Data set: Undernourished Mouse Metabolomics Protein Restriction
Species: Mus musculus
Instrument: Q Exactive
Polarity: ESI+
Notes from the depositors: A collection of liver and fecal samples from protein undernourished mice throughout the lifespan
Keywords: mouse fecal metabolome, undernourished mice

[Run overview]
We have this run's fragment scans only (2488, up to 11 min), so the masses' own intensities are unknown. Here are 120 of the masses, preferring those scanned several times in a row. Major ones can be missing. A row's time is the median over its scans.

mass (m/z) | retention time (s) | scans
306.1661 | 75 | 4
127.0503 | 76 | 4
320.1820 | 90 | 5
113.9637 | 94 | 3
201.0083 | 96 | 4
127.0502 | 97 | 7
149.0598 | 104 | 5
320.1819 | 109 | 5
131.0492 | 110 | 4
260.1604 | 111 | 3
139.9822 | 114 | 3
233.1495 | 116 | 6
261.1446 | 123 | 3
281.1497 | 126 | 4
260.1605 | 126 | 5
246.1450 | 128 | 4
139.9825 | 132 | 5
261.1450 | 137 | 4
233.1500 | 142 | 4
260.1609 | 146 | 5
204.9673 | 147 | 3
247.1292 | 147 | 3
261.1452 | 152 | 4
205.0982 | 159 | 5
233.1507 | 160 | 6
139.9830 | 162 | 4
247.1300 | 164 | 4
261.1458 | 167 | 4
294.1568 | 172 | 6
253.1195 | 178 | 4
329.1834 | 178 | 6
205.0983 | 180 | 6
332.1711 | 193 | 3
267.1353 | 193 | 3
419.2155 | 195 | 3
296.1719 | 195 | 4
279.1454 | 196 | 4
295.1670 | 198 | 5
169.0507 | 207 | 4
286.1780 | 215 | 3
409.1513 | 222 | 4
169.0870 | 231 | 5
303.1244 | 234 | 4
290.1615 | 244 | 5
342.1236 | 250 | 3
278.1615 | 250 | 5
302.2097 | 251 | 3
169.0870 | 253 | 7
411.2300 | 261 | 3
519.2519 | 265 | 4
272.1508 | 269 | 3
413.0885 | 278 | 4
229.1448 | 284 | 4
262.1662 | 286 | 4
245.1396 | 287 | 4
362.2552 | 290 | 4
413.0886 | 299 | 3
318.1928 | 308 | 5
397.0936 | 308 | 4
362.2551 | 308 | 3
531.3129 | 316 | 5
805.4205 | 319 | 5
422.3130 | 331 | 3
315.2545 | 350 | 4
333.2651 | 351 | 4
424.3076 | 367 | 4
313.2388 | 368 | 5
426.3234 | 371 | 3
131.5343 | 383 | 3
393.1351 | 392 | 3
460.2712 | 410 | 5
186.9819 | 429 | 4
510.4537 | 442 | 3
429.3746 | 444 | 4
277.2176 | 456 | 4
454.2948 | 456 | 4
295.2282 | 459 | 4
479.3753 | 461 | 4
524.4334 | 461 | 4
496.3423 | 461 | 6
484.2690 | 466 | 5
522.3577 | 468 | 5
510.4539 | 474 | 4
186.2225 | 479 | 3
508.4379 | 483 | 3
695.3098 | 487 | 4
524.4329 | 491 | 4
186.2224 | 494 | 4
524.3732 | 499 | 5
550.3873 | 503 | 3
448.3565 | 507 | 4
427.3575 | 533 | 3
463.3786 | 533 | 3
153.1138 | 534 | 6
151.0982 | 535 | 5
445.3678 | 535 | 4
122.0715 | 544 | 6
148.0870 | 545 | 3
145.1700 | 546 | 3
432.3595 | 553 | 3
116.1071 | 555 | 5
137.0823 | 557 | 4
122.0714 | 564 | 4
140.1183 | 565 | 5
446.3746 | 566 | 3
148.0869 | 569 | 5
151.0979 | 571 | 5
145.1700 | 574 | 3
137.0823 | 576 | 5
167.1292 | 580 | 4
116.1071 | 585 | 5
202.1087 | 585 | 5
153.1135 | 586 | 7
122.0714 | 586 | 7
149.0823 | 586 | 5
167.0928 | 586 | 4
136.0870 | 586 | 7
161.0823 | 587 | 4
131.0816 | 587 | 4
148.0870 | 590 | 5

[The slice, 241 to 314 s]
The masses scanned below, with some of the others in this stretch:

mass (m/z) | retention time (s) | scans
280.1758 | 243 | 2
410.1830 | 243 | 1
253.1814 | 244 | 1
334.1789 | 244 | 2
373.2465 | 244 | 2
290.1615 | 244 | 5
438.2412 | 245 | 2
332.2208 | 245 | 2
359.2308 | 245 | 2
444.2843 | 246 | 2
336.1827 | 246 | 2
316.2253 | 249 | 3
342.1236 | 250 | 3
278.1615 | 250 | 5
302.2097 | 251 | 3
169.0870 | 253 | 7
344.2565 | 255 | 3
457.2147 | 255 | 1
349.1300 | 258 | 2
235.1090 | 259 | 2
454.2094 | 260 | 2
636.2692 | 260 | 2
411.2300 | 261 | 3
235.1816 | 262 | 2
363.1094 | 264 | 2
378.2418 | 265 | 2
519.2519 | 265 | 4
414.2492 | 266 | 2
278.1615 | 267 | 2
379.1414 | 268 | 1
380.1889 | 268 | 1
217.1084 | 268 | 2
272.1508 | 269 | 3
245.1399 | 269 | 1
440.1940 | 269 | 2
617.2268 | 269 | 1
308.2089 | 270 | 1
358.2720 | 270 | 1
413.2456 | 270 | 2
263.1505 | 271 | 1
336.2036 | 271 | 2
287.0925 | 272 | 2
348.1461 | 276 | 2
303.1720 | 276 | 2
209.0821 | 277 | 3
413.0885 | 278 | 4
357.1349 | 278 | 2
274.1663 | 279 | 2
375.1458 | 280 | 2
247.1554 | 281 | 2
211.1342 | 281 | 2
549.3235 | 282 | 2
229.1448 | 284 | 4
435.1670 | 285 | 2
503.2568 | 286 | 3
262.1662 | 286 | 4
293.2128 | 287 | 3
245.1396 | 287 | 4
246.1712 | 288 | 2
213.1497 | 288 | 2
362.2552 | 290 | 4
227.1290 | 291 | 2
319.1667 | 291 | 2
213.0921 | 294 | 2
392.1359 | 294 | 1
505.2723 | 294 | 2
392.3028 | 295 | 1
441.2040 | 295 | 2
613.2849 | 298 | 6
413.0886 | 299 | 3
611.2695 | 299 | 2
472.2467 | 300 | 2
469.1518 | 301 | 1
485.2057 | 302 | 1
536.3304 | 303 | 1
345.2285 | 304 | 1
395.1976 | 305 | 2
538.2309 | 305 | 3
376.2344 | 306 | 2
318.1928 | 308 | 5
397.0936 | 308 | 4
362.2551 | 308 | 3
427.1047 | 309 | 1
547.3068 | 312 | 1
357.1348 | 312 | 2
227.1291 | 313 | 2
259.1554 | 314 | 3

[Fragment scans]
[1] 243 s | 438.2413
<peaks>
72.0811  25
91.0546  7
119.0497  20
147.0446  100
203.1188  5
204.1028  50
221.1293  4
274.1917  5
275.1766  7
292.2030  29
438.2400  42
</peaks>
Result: C25H31N3O4, [M+H]+: Dicoumaroyl Spermidine or an isomer (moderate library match). O=C(C=Cc1ccc(O)cc1)NCCCCNCCCNC(=O)C=Cc1ccc(O)cc1. Belongs to Benzenoids / Benzene and substituted derivatives.
Annotated peaks: 438.2400 precursor; 292.2030 C16H26N3O2+; 275.1766 C16H23N2O2+; 274.1917 C16H24N3O+; 221.1293 C12H17N2O2+; 204.1028 C12H14NO2+; 203.1188 C12H15N2O+; 147.0446 C9H7O2+; 119.0497 C8H7O+; 72.0811 C4H10N+

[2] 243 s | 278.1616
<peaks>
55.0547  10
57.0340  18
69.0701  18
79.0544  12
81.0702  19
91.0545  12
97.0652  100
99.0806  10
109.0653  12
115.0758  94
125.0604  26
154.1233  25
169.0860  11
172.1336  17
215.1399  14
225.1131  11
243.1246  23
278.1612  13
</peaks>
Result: The ion is C12H24NO6+.
Annotated peaks: 278.1612 precursor; 243.1246 C12H19O5+; 225.1131 C12H17O4+; 172.1336 C9H18NO2+; 169.0860 C9H13O3+; 154.1233 C9H16NO+; 125.0604 C7H9O2+; 115.0758 C6H11O2+; 109.0653 C7H9O+; 99.0806 C6H11O+; 97.0652 C6H9O+; 91.0545 C7H7+; 81.0702 C6H9+; 79.0544 C6H7+; 69.0701 C5H9+; 57.0340 C3H5O+; 55.0547 C4H7+

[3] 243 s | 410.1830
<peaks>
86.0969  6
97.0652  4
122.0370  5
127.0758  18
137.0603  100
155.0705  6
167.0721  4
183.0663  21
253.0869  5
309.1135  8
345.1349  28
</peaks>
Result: Ion C20H28NO8+, likely [M+NH4]+ of C20H24O8; structure open.
Candidates for C20H24O8 [M+NH4]+, with the chance of each: 0.17 COc1cc(C(O)C(CO)Oc2c(OC)cc(C(C)=O)cc2OC)ccc1O; 0.83 not listed
Annotated peaks: 345.1349 C19H21O6+; 309.1135 C19H17O4+; 183.0663 C9H11O4+; 155.0705 C8H11O3+; 137.0603 C8H9O2+; 127.0758 C7H11O2+; 97.0652 C6H9O+

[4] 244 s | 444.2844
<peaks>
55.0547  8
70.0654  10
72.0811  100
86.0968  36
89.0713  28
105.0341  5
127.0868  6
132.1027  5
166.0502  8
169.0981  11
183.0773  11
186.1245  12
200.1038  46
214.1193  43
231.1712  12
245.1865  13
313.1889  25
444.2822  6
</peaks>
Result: Ion C20H38N5O6+, likely [M+H]+ of C20H37N5O6; structure open.
Annotated peaks: 444.2822 precursor; 313.1889 C14H25N4O4+; 245.1865 C12H25N2O3+; 231.1712 C11H23N2O3+; 214.1193 C9H16N3O3+; 200.1038 C8H14N3O3+; 186.1245 C8H16N3O2+; 183.0773 C8H11N2O3+; 169.0981 C8H13N2O2+; 166.0502 C8H8NO3+; 132.1027 C6H14NO2+; 127.0868 C6H11N2O+; 105.0341 C7H5O+; 89.0713 C3H9N2O+; 86.0968 C5H12N+; 72.0811 C4H10N+; 70.0654 C4H8N+; 55.0547 C4H7+

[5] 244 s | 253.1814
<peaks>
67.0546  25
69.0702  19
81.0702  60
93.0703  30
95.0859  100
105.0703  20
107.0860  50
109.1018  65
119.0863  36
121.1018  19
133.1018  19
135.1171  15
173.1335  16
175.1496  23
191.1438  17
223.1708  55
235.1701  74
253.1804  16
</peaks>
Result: Ion C15H25O3+, likely [M+H]+ of C15H24O3; structure open.
Annotated peaks: 253.1804 precursor; 235.1701 C15H23O2+; 223.1708 C14H23O2+; 191.1438 C13H19O+; 175.1496 C13H19+; 173.1335 C13H17+; 135.1171 C10H15+; 133.1018 C10H13+; 121.1018 C9H13+; 119.0863 C9H11+; 109.1018 C8H13+; 107.0860 C8H11+; 105.0703 C8H9+; 95.0859 C7H11+; 93.0703 C7H9+; 81.0702 C6H9+; 69.0702 C5H9+; 67.0546 C5H7+

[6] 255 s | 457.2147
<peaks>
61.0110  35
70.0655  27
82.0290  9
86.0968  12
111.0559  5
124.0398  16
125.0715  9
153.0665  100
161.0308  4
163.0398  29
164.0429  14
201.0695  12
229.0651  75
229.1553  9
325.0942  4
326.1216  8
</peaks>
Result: Fragments with one fitting formula: 153.0665 C7H9N2O2+, 125.0715 C6H9N2O+, 86.0968 C5H12N+, 82.0290 C4H4NO+, 70.0655 C4H8N+. Often a marker: 70.0655 (proline immonium); isomers are possible. Formula: undetermined. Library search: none.

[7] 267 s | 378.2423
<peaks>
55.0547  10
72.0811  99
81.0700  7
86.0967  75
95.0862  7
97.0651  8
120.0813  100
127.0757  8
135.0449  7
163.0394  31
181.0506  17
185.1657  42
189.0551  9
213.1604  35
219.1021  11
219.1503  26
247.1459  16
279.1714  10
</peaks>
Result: [M+H]+ of C20H31N3O4; a weak lead is Val-Phe-Ile, CCC(C)C(NC(=O)C(Cc1ccccc1)NC(=O)C(N)C(C)C)C(=O)O or something close to it. Likely class: Polypeptides.
Annotated peaks: 279.1714 C15H23N2O3+; 247.1459 C14H19N2O2+; 219.1503 C13H19N2O+; 219.1021 C13H15O3+; 213.1604 C11H21N2O2+; 189.0551 C11H9O3+; 185.1657 C10H21N2O+; 181.0506 C9H9O4+; 163.0394 C9H7O3+; 135.0449 C8H7O2+; 127.0757 C7H11O2+; 120.0813 C8H10N+; 97.0651 C6H9O+; 95.0862 C7H11+; 86.0967 C5H12N+; 81.0700 C6H9+; 72.0811 C4H10N+; 55.0547 C4H7+

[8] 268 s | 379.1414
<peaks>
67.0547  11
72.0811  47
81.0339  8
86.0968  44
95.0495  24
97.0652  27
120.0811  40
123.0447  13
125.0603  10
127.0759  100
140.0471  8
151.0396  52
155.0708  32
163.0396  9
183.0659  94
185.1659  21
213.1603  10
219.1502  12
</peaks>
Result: Fragments with one fitting formula: 127.0759 C7H11O2+, 125.0603 C7H9O2+, 123.0447 C7H7O2+, 120.0811 C8H10N+, 97.0652 C6H9O+, 95.0495 C6H7O+, 86.0968 C5H12N+, 81.0339 C5H5O+, 72.0811 C4H10N+, 67.0547 C5H7+. Often a marker: 120.0811 (phenylalanine immonium), 86.0968 (leucine or isoleucine immonium); isomers are possible. Formula: undetermined. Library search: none.

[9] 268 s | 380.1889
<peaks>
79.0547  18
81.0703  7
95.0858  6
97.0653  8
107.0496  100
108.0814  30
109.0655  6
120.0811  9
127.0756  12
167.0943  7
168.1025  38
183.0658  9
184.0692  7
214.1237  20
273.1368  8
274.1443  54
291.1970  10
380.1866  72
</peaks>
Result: Ranked ion formulas (unconfirmed): C20H27FNO5+ 0.75; C23H26NO4+ 0.21. Assuming C20H27FNO5+: assigned product ions: 291.1970 C18H27O3+, 274.1443 C16H20NO3+, 183.0658 C9H11O4+, 168.1025 C9H14NO2+, 127.0756 C7H11O2+, 107.0496 C7H7O+, 97.0653 C6H9O+, 95.0858 C7H11+, 81.0703 C6H9+. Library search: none.

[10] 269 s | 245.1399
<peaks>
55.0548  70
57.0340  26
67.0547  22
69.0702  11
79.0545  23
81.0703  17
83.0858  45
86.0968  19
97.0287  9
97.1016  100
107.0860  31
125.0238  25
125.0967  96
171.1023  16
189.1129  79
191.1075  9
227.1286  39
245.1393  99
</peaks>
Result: Precursor loses H2O to 227.1286, C6H10O5 to 83.0858. Fragments with one fitting formula: 125.0967 C8H13O+, 107.0860 C8H11+, 97.1016 C7H13+, 86.0968 C5H12N+, 83.0858 C6H11+, 81.0703 C6H9+, 79.0545 C6H7+, 69.0702 C5H9+, 67.0547 C5H7+, 57.0340 C3H5O+, 55.0548 C4H7+. Often a marker: 86.0968 (leucine or isoleucine immonium); isomers are possible. Formula: undetermined. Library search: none.

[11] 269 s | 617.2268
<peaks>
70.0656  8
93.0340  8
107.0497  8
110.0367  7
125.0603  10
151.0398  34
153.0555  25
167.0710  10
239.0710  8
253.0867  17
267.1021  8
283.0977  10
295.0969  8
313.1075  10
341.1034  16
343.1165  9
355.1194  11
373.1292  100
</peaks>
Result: Fragments with one fitting formula: 153.0555 C8H9O3+, 125.0603 C7H9O2+, 107.0497 C7H7O+, 93.0340 C6H5O+, 70.0656 C4H8N+. Formula: undetermined. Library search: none.

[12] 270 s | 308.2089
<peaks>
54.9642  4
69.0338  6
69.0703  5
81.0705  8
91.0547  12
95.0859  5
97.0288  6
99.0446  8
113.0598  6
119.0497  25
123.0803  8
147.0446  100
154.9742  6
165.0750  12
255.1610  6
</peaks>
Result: Best ion formula, uncertain: C14H30NO6+. The call may need more than this one scan.
Annotated peaks: 255.1610 C14H23O4+; 147.0446 C9H7O2+; 123.0803 C8H11O+; 119.0497 C8H7O+; 113.0598 C6H9O2+; 99.0446 C5H7O2+; 97.0288 C5H5O2+; 95.0859 C7H11+; 91.0547 C7H7+; 81.0705 C6H9+; 69.0703 C5H9+; 69.0338 C4H5O+

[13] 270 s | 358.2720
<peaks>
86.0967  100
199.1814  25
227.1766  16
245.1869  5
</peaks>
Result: Ion C18H36N3O4+, likely [M+H]+ of C18H35N3O4; structure open.
Candidates for C18H35N3O4 [M+H]+, with the chance of each: 0.15 Leu-leu-leu, CC(C)CC(N)C(=O)NC(CC(C)C)C(=O)NC(CC(C)C)C(=O)O; 0.04 Ile-Ile-Ile, CCC(C)C(N)C(=O)NC(C(=O)NC(C(=O)O)C(C)CC)C(C)CC; 0.81 not listed
Annotated peaks: 245.1869 C12H25N2O3+; 227.1766 C12H23N2O2+; 199.1814 C11H23N2O+; 86.0967 C5H12N+

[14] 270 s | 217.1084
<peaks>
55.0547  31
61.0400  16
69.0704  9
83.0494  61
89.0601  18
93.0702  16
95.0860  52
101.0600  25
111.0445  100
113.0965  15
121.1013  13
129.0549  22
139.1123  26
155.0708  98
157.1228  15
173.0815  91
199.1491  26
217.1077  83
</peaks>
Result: Best ion formula, uncertain: C10H17O5+. This scan alone may not settle the call.
Annotated peaks: 217.1077 precursor; 173.0815 C8H13O4+; 155.0708 C8H11O3+; 139.1123 C9H15O+; 129.0549 C6H9O3+; 121.1013 C9H13+; 113.0965 C7H13O+; 111.0445 C6H7O2+; 101.0600 C5H9O2+; 95.0860 C7H11+; 93.0702 C7H9+; 89.0601 C4H9O2+; 83.0494 C5H7O+; 69.0704 C5H9+; 55.0547 C4H7+

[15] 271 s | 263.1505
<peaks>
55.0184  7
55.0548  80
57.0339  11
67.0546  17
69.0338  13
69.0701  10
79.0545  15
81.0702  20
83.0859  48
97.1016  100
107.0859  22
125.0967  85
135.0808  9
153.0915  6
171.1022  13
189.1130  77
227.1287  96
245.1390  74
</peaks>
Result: Tentative: MG 9:1;O2 (C12H22O6, [M+H]+). The places of the oxygens and of any double bond are not determined. Class: monoacylglycerol.
Annotated peaks: 245.1390 C12H21O5+; 227.1287 C12H19O4+; 189.1130 C9H17O4+; 171.1022 C9H15O3+; 153.0915 C9H13O2+; 135.0808 C9H11O+; 125.0967 C8H13O+; 107.0859 C8H11+; 97.1016 C7H13+; 83.0859 C6H11+; 81.0702 C6H9+; 79.0545 C6H7+; 69.0701 C5H9+; 69.0338 C4H5O+; 67.0546 C5H7+; 57.0339 C3H5O+; 55.0548 C4H7+; 55.0184 C3H3O+

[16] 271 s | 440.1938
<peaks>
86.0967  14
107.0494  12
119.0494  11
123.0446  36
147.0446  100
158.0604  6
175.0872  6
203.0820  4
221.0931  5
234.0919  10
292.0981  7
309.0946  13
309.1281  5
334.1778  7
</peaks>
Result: Best ion formula, uncertain: C21H30NO9+.
Annotated peaks: 292.0981 C18H14NO3+; 234.0919 C16H12NO+; 158.0604 C10H8NO+; 147.0446 C9H7O2+; 123.0446 C7H7O2+; 119.0494 C8H7O+; 107.0494 C7H7O+

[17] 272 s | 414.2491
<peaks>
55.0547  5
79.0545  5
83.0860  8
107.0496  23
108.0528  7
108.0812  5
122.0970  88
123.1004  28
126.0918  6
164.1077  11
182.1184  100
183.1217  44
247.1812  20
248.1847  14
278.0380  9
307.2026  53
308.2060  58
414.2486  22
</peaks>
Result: Fragments with one fitting formula: 164.1077 C10H14NO+, 126.0918 C7H12NO+, 122.0970 C8H12N+, 107.0496 C7H7O+, 83.0860 C6H11+, 55.0547 C4H7+. Formula: undetermined. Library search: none.

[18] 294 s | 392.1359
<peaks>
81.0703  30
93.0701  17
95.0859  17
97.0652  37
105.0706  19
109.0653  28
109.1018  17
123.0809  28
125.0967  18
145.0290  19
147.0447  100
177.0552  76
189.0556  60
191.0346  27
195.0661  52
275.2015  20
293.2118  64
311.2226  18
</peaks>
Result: Ion C19H22NO8+, likely [M+NH4]+ of C19H18O8; structure open.
Annotated peaks: 195.0661 C10H11O4+; 191.0346 C10H7O4+; 189.0556 C11H9O3+; 177.0552 C10H9O3+; 147.0447 C9H7O2+; 145.0290 C9H5O2+; 125.0967 C8H13O+; 123.0809 C8H11O+; 109.1018 C8H13+; 109.0653 C7H9O+; 105.0706 C8H9+; 97.0652 C6H9O+; 95.0859 C7H11+; 93.0701 C7H9+; 81.0703 C6H9+

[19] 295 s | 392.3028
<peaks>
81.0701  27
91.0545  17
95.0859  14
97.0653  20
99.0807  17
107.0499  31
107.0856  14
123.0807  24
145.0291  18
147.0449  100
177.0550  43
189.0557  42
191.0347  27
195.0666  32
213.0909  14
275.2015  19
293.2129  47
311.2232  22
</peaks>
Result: Fragments with one fitting formula: 107.0856 C8H11+, 107.0499 C7H7O+, 97.0653 C6H9O+, 95.0859 C7H11+, 91.0545 C7H7+, 81.0701 C6H9+. Often a marker: 91.0545 (benzyl or tropylium); isomers are possible. Formula: undetermined. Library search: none.

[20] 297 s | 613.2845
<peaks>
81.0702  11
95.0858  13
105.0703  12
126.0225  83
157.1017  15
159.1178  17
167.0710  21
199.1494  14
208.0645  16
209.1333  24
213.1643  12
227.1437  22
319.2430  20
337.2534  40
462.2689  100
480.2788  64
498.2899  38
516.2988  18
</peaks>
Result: [M+NH4]+ of C26H45NO10S2; a weak lead is 3-Sulfocholyltaurine, CC(CCC(=O)NCCS(=O)(=O)O)C1CCC2C3C(O)CC4CC(OS(=O)(=O)O)CCC4(C)C3CC(O)C12C or something close to it. Likely class: Steroids and steroid derivatives.
Candidates for C26H45NO10S2 [M+NH4]+, with the chance of each: 0.26 3-Sulfocholyltaurine, CC(CCC(=O)NCCS(=O)(=O)O)C1CCC2C3C(O)CC4CC(OS(=O)(=O)O)CCC4(C)C3CC(O)C12C; 0.16 CC(CCC(=O)NCCS(=O)(=O)O)C1CCC2C3C(OS(=O)(=O)O)CC4CC(O)CCC4(C)C3CC(O)C12C; 0.58 not listed
Annotated peaks: 227.1437 C16H19O+; 213.1643 C16H21+; 208.0645 C7H14NO4S+; 199.1494 C15H19+; 167.0710 C9H11O3+; 159.1178 C12H15+; 157.1017 C12H13+; 126.0225 C2H8NO3S+; 105.0703 C8H9+; 95.0858 C7H11+; 81.0702 C6H9+

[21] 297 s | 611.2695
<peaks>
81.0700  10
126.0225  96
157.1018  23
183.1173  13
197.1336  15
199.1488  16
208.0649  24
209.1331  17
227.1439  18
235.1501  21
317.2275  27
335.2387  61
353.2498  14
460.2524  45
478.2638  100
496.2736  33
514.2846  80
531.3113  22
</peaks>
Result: Ion C26H47N2O10S2+, likely [M+NH4]+ of C26H43NO10S2; structure open.
Candidates for C26H43NO10S2 [M+NH4]+, with the chance of each: 0.06 CC(CCC(=O)NCCS(=O)(=O)O)C1CCC2C3C(=O)CC4CC(OS(=O)(=O)O)CCC4(C)C3CC(O)C12C (in silico); 0.04 CC(CCC(=O)NCCS(=O)(=O)O)C1CCC2C3C(OS(=O)(=O)O)CC4CC(=O)CCC4(C)C3CC(O)C12C (in silico); 0.90 not listed
Annotated peaks: 531.3113 C26H47N2O7S+; 514.2846 C26H44NO7S+; 460.2524 C23H40O7S+•; 235.1501 C18H19+; 227.1439 C16H19O+; 208.0649 C7H14NO4S+; 199.1488 C15H19+; 197.1336 C15H17+; 183.1173 C14H15+; 157.1018 C12H13+; 126.0225 C2H8NO3S+; 81.0700 C6H9+

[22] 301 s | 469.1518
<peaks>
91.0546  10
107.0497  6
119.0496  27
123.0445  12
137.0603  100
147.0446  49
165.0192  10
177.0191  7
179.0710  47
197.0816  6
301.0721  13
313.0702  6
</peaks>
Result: Ion C25H25O9+, likely [M+H]+ of C25H24O9; structure open.
Annotated peaks: 313.0702 C17H13O6+; 301.0721 C16H13O6+; 197.0816 C10H13O4+; 179.0710 C10H11O3+; 177.0191 C9H5O4+; 165.0192 C8H5O4+; 147.0446 C9H7O2+; 137.0603 C8H9O2+; 123.0445 C7H7O2+; 119.0496 C8H7O+; 107.0497 C7H7O+; 91.0546 C7H7+

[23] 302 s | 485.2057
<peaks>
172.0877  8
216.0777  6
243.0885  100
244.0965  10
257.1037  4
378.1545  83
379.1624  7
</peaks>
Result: Ranked ion formulas (unconfirmed): C24H29N4O7+ 0.10. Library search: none.

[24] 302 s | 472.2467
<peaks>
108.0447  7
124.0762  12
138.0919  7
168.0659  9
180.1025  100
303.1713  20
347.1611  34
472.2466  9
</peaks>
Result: Best ion formula, uncertain: C25H34N3O6+. This scan alone may not settle the call.
Annotated peaks: 472.2466 precursor; 347.1611 C18H23N2O5+; 303.1713 C17H23N2O3+; 180.1025 C10H14NO2+; 168.0659 C8H10NO3+; 138.0919 C8H12NO+; 124.0762 C7H10NO+; 108.0447 C6H6NO+

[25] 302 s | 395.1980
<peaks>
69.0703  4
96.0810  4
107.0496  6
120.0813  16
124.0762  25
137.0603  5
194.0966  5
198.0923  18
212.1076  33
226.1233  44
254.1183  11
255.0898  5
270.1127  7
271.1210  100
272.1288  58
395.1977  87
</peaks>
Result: Best ion formula, uncertain: C23H27N2O4+. The call may need more than this one scan.
Annotated peaks: 395.1977 precursor; 272.1288 C16H18NO3+; 271.1210 C16H17NO3+•; 270.1127 C16H16NO3+; 254.1183 C16H16NO2+; 226.1233 C15H16NO+; 212.1076 C14H14NO+; 198.0923 C13H12NO+; 194.0966 C14H12N+; 137.0603 C8H9O2+; 124.0762 C7H10NO+; 120.0813 C8H10N+; 107.0496 C7H7O+; 96.0810 C6H10N+; 69.0703 C5H9+

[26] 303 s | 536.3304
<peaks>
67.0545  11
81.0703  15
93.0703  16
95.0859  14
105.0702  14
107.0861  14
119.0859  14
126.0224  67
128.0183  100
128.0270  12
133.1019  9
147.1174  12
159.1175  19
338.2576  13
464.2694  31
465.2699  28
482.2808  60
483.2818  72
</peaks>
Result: Fragments with one fitting formula: 159.1175 C12H15+, 147.1174 C11H15+, 133.1019 C10H13+, 119.0859 C9H11+, 107.0861 C8H11+, 105.0702 C8H9+, 95.0859 C7H11+, 93.0703 C7H9+, 81.0703 C6H9+, 67.0545 C5H7+. Formula: undetermined. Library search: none.

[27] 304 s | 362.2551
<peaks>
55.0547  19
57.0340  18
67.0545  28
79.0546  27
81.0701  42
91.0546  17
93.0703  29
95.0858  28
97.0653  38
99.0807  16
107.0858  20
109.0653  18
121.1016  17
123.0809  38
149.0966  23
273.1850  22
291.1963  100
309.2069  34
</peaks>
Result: Ion C18H36NO6+, likely [M+NH4]+ of C18H32O6; structure open.
Candidates for C18H32O6 [M+NH4]+, with the chance of each: 0.12 delta14-10-PhytoF, CCC(O)C=CC1OC(C(O)CCCCCCCC(=O)O)CC1O; 0.06 delta14-9-PhytoF, CCC(O)C=CC(O)C1CC(O)C(CCCCCCCC(=O)O)O1; 0.06 FA 18:2+4O, CCC(O)C1CC(O)C(C=CC(O)CCCCCCCC(=O)O)O1; 0.05 delta10-13-PhytoF, CCC1OC(C(O)C=CC(O)CCCCCCCC(=O)O)CC1O; 0.71 not listed
Annotated peaks: 309.2069 C18H29O4+; 291.1963 C18H27O3+; 273.1850 C18H25O2+; 149.0966 C10H13O+; 123.0809 C8H11O+; 121.1016 C9H13+; 109.0653 C7H9O+; 107.0858 C8H11+; 99.0807 C6H11O+; 97.0653 C6H9O+; 95.0858 C7H11+; 93.0703 C7H9+; 91.0546 C7H7+; 81.0701 C6H9+; 79.0546 C6H7+; 67.0545 C5H7+; 57.0340 C3H5O+; 55.0547 C4H7+

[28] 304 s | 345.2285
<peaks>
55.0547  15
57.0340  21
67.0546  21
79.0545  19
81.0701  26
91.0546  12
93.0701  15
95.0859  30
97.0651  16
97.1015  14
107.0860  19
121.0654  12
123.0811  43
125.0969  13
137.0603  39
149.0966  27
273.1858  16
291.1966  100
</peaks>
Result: Elutes with scan 27, and together they fit one molecule, C18H32O6, as [M+NH4]+ there and [M+H]+ here. That would make the ion C18H33O6+.
Candidates for C18H32O6 [M+H]+, with the chance of each: 0.07 delta14-10-PhytoF, CCC(O)C=CC1OC(C(O)CCCCCCCC(=O)O)CC1O; 0.06 FA 18:2+4O, CCC(O)C1CC(O)C(C=CC(O)CCCCCCCC(=O)O)O1; 0.04 delta10-13-PhytoF, CCC1OC(C(O)C=CC(O)CCCCCCCC(=O)O)CC1O; 0.04 delta14-9-PhytoF, CCC(O)C=CC(O)C1CC(O)C(CCCCCCCC(=O)O)O1; 0.79 not listed
Annotated peaks: 291.1966 C18H27O3+; 273.1858 C18H25O2+; 149.0966 C10H13O+; 137.0603 C8H9O2+; 125.0969 C8H13O+; 123.0811 C8H11O+; 121.0654 C8H9O+; 107.0860 C8H11+; 97.1015 C7H13+; 97.0651 C6H9O+; 95.0859 C7H11+; 93.0701 C7H9+; 91.0546 C7H7+; 81.0701 C6H9+; 79.0545 C6H7+; 67.0546 C5H7+; 57.0340 C3H5O+; 55.0547 C4H7+

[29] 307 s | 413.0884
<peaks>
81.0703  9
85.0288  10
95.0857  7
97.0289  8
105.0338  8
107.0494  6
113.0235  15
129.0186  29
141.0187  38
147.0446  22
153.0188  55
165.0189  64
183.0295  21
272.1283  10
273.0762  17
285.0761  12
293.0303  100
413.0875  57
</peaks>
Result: Ion C21H17O9+, likely [M+H]+ of C21H16O9; structure open.
Annotated peaks: 413.0875 precursor; 293.0303 C13H9O8+; 285.0761 C16H13O5+; 273.0762 C15H13O5+; 183.0295 C8H7O5+; 165.0189 C8H5O4+; 153.0188 C7H5O4+; 147.0446 C9H7O2+; 141.0187 C6H5O4+; 129.0186 C5H5O4+; 113.0235 C5H5O3+; 107.0494 C7H7O+; 105.0338 C7H5O+; 97.0289 C5H5O2+; 85.0288 C4H5O2+; 81.0703 C6H9+

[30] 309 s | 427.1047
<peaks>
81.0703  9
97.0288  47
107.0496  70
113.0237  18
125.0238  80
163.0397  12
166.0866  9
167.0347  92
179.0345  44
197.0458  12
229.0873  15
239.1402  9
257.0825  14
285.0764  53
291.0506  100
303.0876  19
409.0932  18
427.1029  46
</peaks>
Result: Ion C22H19O9+, likely [M+H]+ of C22H18O9; structure open.
Annotated peaks: 427.1029 precursor; 409.0932 C22H17O8+; 303.0876 C16H15O6+; 291.0506 C14H11O7+; 285.0764 C16H13O5+; 257.0825 C15H13O4+; 229.0873 C14H13O3+; 197.0458 C9H9O5+; 179.0345 C9H7O4+; 167.0347 C8H7O4+; 163.0397 C9H7O3+; 125.0238 C6H5O3+; 113.0237 C5H5O3+; 107.0496 C7H7O+; 97.0288 C5H5O2+; 81.0703 C6H9+

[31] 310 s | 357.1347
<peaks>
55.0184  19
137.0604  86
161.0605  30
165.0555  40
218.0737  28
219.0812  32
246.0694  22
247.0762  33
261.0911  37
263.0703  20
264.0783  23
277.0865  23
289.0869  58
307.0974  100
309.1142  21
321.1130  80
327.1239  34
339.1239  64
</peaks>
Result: Precursor loses H2O to 339.1239, CH2O to 327.1239, 2 H2O to 321.1130. Fragments with one fitting formula: 55.0184 C3H3O+. Formula: undetermined. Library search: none.

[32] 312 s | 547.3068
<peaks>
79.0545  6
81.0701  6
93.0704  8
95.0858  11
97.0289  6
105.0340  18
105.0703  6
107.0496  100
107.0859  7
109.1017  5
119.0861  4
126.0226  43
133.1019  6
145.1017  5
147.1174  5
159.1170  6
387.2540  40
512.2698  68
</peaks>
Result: Best ion formula, uncertain: C26H47N2O8S+. Another ion of the same compound would help confirm this.
Annotated peaks: 512.2698 C26H42NO7S+; 387.2540 C24H35O4+; 159.1170 C12H15+; 147.1174 C11H15+; 145.1017 C11H13+; 133.1019 C10H13+; 126.0226 C2H8NO3S+; 119.0861 C9H11+; 109.1017 C8H13+; 107.0859 C8H11+; 107.0496 C7H7O+; 105.0703 C8H9+; 105.0340 C7H5O+; 97.0289 C5H5O2+; 95.0858 C7H11+; 93.0704 C7H9+; 81.0701 C6H9+; 79.0545 C6H7+

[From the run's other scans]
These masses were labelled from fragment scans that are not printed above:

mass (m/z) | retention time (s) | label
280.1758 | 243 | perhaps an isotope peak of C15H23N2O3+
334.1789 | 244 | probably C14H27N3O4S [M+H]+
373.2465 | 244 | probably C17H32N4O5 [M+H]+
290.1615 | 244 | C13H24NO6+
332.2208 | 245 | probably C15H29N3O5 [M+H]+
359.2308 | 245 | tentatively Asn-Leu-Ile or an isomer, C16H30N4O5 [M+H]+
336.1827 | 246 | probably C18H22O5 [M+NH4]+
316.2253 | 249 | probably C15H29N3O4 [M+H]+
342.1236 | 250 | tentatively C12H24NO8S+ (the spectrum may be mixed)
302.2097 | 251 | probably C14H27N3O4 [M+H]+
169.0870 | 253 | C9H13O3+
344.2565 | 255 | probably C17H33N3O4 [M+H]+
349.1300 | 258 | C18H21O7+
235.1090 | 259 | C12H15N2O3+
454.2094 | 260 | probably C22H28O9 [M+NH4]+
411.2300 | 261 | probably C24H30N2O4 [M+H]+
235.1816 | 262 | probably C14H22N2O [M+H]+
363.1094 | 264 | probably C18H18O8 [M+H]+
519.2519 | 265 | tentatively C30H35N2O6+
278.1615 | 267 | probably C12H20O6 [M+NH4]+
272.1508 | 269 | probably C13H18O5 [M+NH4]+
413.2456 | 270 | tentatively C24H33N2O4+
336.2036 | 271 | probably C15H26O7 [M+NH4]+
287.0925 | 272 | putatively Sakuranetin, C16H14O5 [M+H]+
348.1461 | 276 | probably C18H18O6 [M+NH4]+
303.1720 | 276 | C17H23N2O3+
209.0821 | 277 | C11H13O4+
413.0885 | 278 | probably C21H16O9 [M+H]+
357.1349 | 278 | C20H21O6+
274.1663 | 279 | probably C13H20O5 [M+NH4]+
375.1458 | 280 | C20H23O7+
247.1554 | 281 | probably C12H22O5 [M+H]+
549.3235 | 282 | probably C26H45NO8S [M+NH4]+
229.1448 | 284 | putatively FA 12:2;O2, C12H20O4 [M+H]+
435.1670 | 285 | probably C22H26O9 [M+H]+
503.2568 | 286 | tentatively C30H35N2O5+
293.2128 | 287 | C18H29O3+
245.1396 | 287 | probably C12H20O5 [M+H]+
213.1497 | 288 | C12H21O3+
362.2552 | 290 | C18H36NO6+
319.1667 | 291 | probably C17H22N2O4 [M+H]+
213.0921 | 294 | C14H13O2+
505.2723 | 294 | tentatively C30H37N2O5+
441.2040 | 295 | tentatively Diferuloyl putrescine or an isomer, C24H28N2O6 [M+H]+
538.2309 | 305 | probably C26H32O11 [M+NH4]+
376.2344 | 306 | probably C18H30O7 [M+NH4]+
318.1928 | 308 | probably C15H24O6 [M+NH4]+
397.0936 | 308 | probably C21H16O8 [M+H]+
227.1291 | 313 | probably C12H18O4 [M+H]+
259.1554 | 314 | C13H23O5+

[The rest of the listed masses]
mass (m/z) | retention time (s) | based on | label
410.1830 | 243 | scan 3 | probably C20H24O8 [M+NH4]+
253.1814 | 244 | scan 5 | probably C15H24O3 [M+H]+
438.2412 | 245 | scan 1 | tentatively Dicoumaroyl Spermidine or an isomer, C25H31N3O4 [M+H]+
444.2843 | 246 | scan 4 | probably C20H37N5O6 [M+H]+
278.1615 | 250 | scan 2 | C12H24NO6+
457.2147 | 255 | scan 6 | no label
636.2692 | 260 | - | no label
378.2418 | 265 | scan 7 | tentatively Val-Phe-Ile or an isomer, C20H31N3O4 [M+H]+
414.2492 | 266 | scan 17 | no label
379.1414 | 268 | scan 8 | no label
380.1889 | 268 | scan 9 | no label
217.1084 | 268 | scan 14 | tentatively C10H17O5+
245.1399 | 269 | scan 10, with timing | probably [M+H-H2O]+ of the molecule that gives 263.1505 (tentatively MG 9:1;O2 or an isomer)
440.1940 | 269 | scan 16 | tentatively C21H30NO9+
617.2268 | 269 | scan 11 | no label
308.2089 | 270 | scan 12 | tentatively C14H30NO6+
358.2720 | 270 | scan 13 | probably C18H35N3O4 [M+H]+
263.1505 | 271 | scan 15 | tentatively MG 9:1;O2 or an isomer, C12H22O6 [M+H]+
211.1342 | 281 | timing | probably [M+H-H2O]+ of the molecule that gives 229.1448 (putatively FA 12:2;O2)
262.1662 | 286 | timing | probably [M+NH4]+ of the molecule that gives 245.1396 (C12H20O5)
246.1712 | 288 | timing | probably [M+NH4]+ of the molecule that gives 229.1448 (putatively FA 12:2;O2)
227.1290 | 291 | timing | probably [M+H-H2O]+ of the molecule that gives 245.1396 (C12H20O5)
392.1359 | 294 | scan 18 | probably C19H18O8 [M+NH4]+
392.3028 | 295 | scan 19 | no label
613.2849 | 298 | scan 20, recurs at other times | tentatively 3-Sulfocholyltaurine or an isomer, C26H45NO10S2 [M+NH4]+ (perhaps background, or a peak's tail)
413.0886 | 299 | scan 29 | probably C21H16O9 [M+H]+
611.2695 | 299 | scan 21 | probably C26H43NO10S2 [M+NH4]+
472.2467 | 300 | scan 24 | tentatively C25H34N3O6+
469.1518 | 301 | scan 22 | probably C25H24O9 [M+H]+
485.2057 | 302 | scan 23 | no label
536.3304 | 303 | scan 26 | no label
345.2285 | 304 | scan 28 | probably C18H32O6 [M+H]+
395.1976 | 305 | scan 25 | tentatively C23H27N2O4+
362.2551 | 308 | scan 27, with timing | probably [M+NH4]+ of the molecule that gives 345.2285 (C18H32O6)
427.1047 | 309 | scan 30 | probably C22H18O9 [M+H]+
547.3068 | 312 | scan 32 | tentatively C26H47N2O8S+
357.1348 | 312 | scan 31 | no label

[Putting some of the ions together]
- At 271 s, 2 masses probably come from one molecule, tentatively MG 9:1;O2 or an isomer (C12H22O6): 263.1505 [M+H]+ and 245.1399 [M+H-H2O]+.
- At 284 s, 3 masses probably come from one molecule, putatively FA 12:2;O2 (C12H20O4): 229.1448 [M+H]+, 246.1712 [M+NH4]+ and 211.1342 [M+H-H2O]+.
- At 287 s, 3 masses probably come from one molecule, C12H20O5: 245.1396 [M+H]+, 262.1662 [M+NH4]+ and 227.1290 [M+H-H2O]+.
- At 304 s, 2 masses probably come from one molecule, C18H32O6: 345.2285 [M+H]+ and 362.2551 [M+NH4]+.